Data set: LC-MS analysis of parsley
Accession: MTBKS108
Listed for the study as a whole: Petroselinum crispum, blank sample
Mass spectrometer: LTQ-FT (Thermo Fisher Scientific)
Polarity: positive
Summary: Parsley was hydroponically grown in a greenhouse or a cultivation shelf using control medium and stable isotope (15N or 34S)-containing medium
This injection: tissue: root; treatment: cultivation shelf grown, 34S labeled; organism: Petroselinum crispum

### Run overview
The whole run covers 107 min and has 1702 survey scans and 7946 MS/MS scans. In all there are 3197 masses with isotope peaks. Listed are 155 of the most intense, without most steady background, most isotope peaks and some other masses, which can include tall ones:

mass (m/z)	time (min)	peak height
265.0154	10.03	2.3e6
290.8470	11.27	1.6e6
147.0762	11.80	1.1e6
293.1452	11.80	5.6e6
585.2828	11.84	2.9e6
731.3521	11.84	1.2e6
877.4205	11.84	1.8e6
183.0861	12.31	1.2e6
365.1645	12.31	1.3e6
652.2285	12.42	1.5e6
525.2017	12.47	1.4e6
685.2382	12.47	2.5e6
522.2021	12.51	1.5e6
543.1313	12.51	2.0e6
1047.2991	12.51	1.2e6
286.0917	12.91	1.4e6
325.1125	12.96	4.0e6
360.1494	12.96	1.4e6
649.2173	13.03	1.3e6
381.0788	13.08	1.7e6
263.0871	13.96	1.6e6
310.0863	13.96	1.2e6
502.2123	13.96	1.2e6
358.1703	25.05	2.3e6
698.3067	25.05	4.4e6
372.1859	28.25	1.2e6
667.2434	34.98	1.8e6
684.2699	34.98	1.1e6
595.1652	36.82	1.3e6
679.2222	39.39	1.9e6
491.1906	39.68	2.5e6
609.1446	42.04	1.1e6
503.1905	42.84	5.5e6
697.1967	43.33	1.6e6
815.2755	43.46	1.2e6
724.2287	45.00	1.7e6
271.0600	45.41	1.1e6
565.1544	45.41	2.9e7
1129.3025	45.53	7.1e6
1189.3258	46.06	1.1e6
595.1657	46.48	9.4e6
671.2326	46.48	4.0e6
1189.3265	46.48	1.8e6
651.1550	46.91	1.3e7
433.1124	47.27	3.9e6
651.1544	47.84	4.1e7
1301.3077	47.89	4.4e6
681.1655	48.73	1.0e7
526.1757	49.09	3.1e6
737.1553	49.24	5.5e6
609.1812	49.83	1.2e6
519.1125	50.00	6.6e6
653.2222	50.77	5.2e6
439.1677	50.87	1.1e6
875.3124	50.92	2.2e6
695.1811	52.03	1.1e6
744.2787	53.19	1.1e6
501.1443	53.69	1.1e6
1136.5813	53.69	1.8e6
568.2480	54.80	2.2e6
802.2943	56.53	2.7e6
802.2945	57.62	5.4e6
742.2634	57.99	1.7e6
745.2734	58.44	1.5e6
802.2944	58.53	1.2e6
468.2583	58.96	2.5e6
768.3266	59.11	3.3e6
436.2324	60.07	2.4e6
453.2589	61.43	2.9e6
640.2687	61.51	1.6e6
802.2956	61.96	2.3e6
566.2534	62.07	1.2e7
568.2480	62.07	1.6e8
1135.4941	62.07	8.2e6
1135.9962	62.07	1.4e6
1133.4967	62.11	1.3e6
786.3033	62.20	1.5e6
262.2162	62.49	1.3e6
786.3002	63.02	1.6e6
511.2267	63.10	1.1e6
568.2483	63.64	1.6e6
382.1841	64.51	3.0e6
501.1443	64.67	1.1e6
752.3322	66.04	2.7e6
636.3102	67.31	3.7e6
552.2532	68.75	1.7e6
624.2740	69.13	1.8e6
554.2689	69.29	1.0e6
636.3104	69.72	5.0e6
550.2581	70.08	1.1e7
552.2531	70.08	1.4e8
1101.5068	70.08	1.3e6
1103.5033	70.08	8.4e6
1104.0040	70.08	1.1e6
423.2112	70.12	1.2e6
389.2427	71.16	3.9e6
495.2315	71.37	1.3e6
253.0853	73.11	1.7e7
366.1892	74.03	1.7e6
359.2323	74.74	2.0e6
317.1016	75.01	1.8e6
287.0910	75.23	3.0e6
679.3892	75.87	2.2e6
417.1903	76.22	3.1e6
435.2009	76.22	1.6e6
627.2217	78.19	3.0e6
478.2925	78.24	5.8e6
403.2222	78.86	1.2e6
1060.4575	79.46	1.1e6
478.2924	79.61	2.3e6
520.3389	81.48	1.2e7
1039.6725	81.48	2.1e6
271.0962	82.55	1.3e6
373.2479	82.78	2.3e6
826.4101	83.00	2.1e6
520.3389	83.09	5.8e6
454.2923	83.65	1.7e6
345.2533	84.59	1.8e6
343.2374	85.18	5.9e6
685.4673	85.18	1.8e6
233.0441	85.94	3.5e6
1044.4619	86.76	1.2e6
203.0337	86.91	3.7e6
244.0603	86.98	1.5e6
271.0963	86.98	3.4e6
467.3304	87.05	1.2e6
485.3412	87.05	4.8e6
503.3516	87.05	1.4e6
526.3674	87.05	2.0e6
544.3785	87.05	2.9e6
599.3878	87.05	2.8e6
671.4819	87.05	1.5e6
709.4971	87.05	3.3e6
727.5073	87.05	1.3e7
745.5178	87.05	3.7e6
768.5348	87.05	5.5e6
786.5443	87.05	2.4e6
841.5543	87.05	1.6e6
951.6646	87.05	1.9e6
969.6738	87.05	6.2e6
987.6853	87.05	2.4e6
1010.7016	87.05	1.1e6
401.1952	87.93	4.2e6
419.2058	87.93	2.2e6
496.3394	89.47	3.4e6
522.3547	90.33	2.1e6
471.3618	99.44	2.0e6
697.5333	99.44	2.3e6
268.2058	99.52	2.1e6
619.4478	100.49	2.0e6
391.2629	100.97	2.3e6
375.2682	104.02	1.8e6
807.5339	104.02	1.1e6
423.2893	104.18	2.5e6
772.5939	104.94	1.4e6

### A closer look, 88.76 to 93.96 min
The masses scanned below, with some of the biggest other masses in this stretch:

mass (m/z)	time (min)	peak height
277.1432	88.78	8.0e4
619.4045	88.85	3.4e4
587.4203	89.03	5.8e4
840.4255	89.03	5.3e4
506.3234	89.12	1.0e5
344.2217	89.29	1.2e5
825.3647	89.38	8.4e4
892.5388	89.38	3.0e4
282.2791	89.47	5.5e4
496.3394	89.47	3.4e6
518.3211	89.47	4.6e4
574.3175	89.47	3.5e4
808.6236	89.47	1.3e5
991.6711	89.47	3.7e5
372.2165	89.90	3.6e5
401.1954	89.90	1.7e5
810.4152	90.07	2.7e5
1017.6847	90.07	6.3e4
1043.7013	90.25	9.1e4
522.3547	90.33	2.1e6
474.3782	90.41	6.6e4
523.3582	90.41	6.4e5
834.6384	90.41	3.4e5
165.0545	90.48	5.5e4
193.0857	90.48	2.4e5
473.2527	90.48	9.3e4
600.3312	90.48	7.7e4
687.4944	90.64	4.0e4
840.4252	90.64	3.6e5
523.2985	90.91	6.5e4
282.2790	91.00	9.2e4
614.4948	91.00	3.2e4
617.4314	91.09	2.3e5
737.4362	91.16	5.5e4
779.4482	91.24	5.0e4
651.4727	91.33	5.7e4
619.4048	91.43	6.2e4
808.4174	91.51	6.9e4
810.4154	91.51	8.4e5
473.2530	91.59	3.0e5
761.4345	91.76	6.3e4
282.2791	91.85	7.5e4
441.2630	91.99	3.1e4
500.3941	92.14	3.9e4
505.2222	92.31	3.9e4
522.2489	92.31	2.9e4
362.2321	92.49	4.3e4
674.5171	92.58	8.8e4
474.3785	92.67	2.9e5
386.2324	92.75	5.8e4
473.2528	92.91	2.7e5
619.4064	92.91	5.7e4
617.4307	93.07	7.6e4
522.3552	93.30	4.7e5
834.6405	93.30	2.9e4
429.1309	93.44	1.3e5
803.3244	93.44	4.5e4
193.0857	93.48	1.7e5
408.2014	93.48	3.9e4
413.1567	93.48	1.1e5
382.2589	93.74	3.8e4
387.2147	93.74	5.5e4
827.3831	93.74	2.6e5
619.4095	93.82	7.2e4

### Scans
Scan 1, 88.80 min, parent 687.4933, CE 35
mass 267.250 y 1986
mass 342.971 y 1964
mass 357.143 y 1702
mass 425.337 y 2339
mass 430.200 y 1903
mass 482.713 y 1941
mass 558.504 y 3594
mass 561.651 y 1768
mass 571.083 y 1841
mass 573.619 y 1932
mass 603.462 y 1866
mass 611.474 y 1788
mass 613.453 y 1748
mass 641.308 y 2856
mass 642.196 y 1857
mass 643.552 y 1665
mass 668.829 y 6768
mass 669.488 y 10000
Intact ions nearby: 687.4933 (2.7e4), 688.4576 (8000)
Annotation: Best ion formula, uncertain: C40H67N2O7+. Some main peaks are unassigned, so the spectrum may be mixed.

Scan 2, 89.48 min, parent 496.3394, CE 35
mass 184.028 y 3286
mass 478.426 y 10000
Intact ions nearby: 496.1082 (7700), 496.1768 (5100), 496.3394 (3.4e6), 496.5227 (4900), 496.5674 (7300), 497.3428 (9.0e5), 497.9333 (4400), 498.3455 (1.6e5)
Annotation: Best ion formula, uncertain: C24H51NO7P+. A better scan would help confirm this. Some main peaks are unassigned, so the spectrum may be mixed.

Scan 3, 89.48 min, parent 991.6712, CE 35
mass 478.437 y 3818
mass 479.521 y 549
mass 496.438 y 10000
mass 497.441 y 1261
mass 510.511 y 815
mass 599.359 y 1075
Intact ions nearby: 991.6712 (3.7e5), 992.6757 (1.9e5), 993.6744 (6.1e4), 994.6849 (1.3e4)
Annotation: Tentatively the lipid LPC 16:0 (C24H50NO7P, [2M+H]+). This ion alone may not settle the call.
Peak assignments:
- 478.437 C27H61NO3P+
- 496.438 C30H58NO4+
- 599.359 C27H57N2O8P2+

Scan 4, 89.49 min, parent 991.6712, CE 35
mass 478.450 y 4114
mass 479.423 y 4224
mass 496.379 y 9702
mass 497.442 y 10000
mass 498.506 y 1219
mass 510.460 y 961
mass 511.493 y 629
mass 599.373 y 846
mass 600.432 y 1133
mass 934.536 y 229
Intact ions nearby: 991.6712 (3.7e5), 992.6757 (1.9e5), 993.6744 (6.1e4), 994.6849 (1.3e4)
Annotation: Tentatively the lipid LPC 16:0 (C24H50NO7P, [2M+H]+). This ion alone may not settle the call.
Peak assignments:
- 496.379 C32H50NO3+
- 600.432 C29H62NO11+

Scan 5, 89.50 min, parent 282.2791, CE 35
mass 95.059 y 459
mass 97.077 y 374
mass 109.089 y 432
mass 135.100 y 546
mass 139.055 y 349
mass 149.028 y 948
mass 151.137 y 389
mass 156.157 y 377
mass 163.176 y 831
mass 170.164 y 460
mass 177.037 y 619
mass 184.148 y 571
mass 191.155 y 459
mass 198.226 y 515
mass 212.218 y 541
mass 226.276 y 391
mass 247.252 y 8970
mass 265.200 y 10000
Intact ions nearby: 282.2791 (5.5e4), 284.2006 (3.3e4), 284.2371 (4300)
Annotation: Best ion formula, uncertain: C18H36NO+. Some main peaks are unassigned, so the spectrum may be mixed.

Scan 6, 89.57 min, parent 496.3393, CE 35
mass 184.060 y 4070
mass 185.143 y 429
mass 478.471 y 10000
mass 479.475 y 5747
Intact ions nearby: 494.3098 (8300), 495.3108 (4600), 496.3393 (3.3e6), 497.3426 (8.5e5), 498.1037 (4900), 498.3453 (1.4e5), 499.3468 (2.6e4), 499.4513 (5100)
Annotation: Best ion formula, uncertain: C24H51NO7P+. A better scan would help confirm this. Some main peaks are unassigned, so the spectrum may be mixed.

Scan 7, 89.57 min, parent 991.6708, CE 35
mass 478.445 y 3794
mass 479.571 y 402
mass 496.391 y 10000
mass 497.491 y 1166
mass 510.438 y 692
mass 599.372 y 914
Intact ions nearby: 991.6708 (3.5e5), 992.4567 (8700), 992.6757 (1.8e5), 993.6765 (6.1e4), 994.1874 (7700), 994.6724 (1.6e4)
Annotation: Tentatively the lipid LPC 16:0 (C24H50NO7P, [2M+H]+). This ion alone may not settle the call.
Peak assignments:
- 496.391 C29H55NO3P+

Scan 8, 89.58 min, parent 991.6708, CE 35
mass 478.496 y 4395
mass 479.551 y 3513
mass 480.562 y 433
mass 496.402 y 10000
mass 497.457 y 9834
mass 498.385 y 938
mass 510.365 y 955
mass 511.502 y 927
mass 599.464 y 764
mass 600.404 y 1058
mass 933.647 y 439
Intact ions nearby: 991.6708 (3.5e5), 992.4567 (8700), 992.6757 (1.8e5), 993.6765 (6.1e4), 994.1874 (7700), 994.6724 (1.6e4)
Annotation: Tentatively the lipid LPC 16:0 (C24H50NO7P, [2M+H]+). This ion alone may not settle the call.
Peak assignments:
- 478.496 C32H64NO+
- 497.457 C31H61O4+
- 510.365 C25H52NO9+

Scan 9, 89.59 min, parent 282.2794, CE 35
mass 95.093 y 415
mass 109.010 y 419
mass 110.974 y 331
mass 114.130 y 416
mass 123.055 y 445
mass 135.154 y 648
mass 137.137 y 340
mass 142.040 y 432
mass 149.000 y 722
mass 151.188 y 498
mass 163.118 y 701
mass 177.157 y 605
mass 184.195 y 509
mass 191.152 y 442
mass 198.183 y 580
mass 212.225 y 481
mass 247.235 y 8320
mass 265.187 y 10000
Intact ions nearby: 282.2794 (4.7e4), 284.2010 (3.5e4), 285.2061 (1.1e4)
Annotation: Composition C18H36NO+; not identified further. A better scan would help confirm this. Some main peaks are unassigned, so the spectrum may be mixed.

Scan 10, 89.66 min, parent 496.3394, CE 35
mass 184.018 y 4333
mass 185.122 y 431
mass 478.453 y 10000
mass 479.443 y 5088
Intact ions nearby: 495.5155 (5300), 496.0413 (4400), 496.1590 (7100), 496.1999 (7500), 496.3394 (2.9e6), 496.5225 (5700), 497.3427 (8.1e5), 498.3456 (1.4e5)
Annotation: Best ion formula, uncertain: C24H51NO7P+. A better scan would help confirm this. Some main peaks are unassigned, so the spectrum may be mixed.

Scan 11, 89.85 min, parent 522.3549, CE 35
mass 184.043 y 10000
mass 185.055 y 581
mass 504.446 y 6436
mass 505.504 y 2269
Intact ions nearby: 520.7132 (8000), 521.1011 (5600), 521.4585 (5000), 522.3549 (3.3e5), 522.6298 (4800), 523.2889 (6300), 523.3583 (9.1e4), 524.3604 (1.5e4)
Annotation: Best ion formula, uncertain: C26H53NO7P+. A better scan would help confirm this.

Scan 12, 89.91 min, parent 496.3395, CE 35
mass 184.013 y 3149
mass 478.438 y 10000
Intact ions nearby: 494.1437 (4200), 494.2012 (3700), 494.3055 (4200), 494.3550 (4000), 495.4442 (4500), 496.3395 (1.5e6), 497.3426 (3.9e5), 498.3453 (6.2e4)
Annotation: Best ion formula, uncertain: C24H51NO7P+. A better scan would help confirm this. Some main peaks are unassigned, so the spectrum may be mixed.

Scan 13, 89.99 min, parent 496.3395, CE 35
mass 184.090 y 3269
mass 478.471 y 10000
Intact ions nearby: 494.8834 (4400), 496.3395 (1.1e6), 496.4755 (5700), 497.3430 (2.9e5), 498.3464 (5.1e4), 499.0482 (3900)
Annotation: Best ion formula, uncertain: C24H51NO7P+. A better scan would help confirm this. Some main peaks are unassigned, so the spectrum may be mixed.

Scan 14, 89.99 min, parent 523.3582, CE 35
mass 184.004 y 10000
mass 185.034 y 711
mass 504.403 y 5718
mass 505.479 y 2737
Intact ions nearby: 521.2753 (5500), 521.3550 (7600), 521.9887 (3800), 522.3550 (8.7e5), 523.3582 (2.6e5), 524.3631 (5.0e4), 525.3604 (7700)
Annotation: Best ion formula, uncertain: C26H53NO7P+. What was isolated is the M+1 isotope of that ion.

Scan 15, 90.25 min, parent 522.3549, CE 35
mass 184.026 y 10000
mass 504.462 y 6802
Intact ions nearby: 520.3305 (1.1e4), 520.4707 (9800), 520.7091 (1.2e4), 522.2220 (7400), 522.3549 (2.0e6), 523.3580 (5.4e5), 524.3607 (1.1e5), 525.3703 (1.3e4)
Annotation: Best ion formula, uncertain: C26H53NO7P+. A better scan would help confirm this.

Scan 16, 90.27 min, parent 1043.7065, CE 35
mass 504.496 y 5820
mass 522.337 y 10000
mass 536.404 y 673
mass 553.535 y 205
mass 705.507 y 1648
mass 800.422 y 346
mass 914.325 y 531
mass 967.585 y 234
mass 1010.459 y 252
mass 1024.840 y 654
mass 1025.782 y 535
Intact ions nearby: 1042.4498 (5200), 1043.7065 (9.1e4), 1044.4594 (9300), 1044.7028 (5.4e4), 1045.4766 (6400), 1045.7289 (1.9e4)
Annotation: Best ion formula, uncertain: C52H105N2O14P2+. This ion alone may not settle the call. Some main peaks are unassigned, so the spectrum may be mixed.

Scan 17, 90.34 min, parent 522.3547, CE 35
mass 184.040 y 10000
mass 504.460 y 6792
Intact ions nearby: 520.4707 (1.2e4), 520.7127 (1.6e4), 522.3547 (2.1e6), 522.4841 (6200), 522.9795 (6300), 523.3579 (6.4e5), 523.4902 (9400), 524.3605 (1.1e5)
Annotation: Best ion formula, uncertain: C26H53NO7P+. A better scan would help confirm this.

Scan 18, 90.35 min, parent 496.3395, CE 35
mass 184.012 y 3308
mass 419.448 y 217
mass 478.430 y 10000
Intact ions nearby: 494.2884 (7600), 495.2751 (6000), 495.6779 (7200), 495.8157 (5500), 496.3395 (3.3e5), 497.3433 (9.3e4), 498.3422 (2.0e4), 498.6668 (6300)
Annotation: Best ion formula, uncertain: C24H51NO7P+. A better scan would help confirm this. Some main peaks are unassigned, so the spectrum may be mixed.

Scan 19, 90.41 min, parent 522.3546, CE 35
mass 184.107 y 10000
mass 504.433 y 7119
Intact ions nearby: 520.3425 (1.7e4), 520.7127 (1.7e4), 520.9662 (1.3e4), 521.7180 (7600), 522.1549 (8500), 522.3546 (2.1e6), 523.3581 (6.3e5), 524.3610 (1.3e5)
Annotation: Best ion formula, uncertain: C26H53NO7P+. A better scan would help confirm this. Some main peaks are unassigned, so the spectrum may be mixed.

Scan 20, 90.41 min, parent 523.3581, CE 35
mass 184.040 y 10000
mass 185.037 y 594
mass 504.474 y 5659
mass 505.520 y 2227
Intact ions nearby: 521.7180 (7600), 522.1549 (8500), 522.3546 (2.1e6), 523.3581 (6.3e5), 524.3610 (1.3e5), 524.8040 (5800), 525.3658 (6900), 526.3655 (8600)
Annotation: Best ion formula, uncertain: C26H53NO7P+. What was isolated is the M+1 isotope of that ion.

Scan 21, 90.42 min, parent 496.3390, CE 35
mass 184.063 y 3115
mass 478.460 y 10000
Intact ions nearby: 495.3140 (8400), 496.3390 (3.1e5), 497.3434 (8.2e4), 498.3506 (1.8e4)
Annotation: Best ion formula, uncertain: C24H51NO7P+. A better scan would help confirm this. Some main peaks are unassigned, so the spectrum may be mixed.

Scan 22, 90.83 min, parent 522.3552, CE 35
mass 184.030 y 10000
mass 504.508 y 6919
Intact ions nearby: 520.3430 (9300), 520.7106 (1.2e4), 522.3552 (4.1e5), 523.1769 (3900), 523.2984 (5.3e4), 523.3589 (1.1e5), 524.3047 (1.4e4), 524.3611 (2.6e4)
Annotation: Best ion formula, uncertain: C26H53NO7P+. Class: Glycerophospholipids.

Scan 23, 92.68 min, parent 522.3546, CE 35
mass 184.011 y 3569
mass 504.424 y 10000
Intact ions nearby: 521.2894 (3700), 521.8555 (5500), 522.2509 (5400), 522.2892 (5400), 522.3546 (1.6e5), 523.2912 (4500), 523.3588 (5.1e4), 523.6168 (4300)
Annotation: Best ion formula, uncertain: C26H53NO7P+. A better scan would help confirm this. Some main peaks are unassigned, so the spectrum may be mixed.

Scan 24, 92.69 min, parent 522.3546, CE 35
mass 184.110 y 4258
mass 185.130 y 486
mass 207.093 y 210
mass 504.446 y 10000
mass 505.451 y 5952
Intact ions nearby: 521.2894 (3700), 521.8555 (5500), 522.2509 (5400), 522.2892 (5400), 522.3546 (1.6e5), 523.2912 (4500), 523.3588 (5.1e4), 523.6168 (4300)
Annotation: Best ion formula, uncertain: C26H53NO7P+. A better scan would help confirm this. Some main peaks are unassigned, so the spectrum may be mixed.

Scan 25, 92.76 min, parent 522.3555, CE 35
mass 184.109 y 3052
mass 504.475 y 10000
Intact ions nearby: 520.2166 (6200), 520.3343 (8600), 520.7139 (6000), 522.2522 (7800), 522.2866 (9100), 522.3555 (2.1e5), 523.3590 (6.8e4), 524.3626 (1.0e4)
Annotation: Best ion formula, uncertain: C26H53NO7P+. A better scan would help confirm this. Some main peaks are unassigned, so the spectrum may be mixed.

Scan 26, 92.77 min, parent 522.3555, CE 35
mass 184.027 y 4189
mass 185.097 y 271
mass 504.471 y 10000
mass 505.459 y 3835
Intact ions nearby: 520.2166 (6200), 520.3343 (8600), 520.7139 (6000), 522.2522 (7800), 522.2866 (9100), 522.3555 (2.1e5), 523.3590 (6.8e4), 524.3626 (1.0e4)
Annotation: Best ion formula, uncertain: C26H53NO7P+. A better scan would help confirm this. Some main peaks are unassigned, so the spectrum may be mixed.

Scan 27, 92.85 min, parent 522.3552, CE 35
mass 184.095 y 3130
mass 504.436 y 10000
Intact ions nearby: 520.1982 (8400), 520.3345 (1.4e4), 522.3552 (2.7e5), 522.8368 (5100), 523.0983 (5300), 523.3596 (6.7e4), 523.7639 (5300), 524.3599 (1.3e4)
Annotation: Best ion formula, uncertain: C26H53NO7P+. A better scan would help confirm this. Some main peaks are unassigned, so the spectrum may be mixed.

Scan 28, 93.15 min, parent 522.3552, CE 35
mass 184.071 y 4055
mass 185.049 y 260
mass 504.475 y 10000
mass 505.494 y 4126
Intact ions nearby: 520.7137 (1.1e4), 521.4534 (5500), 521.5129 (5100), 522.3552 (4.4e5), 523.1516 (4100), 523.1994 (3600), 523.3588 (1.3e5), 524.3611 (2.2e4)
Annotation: Best ion formula, uncertain: C26H53NO7P+. Some main peaks are unassigned, so the spectrum may be mixed.

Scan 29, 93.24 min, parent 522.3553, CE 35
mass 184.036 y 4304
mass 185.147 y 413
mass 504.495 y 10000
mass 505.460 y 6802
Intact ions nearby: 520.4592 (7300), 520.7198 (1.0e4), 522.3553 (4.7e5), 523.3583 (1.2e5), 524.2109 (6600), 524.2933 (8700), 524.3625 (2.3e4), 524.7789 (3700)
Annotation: Best ion formula, uncertain: C26H53NO7P+. A better scan would help confirm this. Some main peaks are unassigned, so the spectrum may be mixed.

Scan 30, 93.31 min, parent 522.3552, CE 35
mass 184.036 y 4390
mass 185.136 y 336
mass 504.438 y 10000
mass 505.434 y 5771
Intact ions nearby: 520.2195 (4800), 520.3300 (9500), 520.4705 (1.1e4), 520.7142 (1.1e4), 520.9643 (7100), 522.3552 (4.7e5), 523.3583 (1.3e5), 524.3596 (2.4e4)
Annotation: Best ion formula, uncertain: C26H53NO7P+. A better scan would help confirm this. Some main peaks are unassigned, so the spectrum may be mixed.

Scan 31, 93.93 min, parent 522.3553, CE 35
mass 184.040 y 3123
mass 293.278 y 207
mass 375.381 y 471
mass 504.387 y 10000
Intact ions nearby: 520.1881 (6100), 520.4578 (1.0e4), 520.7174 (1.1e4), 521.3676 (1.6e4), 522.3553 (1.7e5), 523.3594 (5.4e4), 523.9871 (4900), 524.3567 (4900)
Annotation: Best ion formula, uncertain: C26H53NO7P+. A better scan would help confirm this. Some main peaks are unassigned, so the spectrum may be mixed.

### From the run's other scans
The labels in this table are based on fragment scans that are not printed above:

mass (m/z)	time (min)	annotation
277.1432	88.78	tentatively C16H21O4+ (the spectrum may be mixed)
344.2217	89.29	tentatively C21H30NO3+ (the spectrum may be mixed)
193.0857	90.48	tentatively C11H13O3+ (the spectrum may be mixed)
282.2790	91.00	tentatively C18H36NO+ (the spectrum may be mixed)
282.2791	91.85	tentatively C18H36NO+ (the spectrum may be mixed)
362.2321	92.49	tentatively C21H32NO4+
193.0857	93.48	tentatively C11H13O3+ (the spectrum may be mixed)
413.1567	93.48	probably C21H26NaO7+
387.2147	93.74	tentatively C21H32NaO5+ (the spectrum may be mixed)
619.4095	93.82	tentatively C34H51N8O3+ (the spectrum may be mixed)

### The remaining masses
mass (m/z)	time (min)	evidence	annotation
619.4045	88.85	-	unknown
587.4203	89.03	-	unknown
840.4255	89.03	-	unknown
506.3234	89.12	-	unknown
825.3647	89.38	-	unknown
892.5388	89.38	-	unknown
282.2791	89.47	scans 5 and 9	tentatively C18H36NO+ (the spectrum may be mixed)
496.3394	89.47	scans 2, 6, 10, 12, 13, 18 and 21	tentatively C24H51NO7P+ (the spectrum may be mixed)
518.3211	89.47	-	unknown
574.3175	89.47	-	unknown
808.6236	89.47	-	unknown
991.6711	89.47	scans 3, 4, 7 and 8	tentatively LPC 16:0, C24H50NO7P [2M+H]+
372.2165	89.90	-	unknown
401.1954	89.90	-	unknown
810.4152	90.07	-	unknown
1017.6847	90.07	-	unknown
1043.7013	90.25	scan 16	tentatively C52H105N2O14P2+ (the spectrum may be mixed)
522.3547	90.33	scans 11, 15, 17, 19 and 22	tentatively C26H53NO7P+
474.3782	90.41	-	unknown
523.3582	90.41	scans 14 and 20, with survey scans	probably an isotope peak of 522.3547
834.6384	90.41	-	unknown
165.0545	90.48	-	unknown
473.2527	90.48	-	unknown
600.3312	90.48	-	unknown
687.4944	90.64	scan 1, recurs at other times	tentatively C40H67N2O7+ (the spectrum may be mixed) (perhaps background, or a peak's tail)
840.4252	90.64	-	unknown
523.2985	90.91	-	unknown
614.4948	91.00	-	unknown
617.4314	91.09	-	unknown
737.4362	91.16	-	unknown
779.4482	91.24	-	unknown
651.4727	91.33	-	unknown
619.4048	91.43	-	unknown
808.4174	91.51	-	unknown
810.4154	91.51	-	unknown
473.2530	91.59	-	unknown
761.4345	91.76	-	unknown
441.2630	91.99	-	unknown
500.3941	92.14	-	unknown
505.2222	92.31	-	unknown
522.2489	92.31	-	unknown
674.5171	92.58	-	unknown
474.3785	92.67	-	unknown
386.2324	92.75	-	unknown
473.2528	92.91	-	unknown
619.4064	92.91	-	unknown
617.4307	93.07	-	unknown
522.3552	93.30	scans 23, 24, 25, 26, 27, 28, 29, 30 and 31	tentatively C26H53NO7P+ (the spectrum may be mixed)
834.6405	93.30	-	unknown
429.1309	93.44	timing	probably [M+K]+ of the molecule that gives 413.1567 (C21H26O7)
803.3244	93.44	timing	probably [2M+Na]+ of the molecule that gives 413.1567 (C21H26O7)
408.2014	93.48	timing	probably [M+NH4]+ of the molecule that gives 413.1567 (C21H26O7)
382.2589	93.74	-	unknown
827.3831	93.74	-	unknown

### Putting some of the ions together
- At 93.48 min, 4 masses probably come from one molecule, C21H26O7: 413.1567 [M+Na]+, 408.2014 [M+NH4]+, 429.1309 [M+K]+ and 803.3244 [2M+Na]+.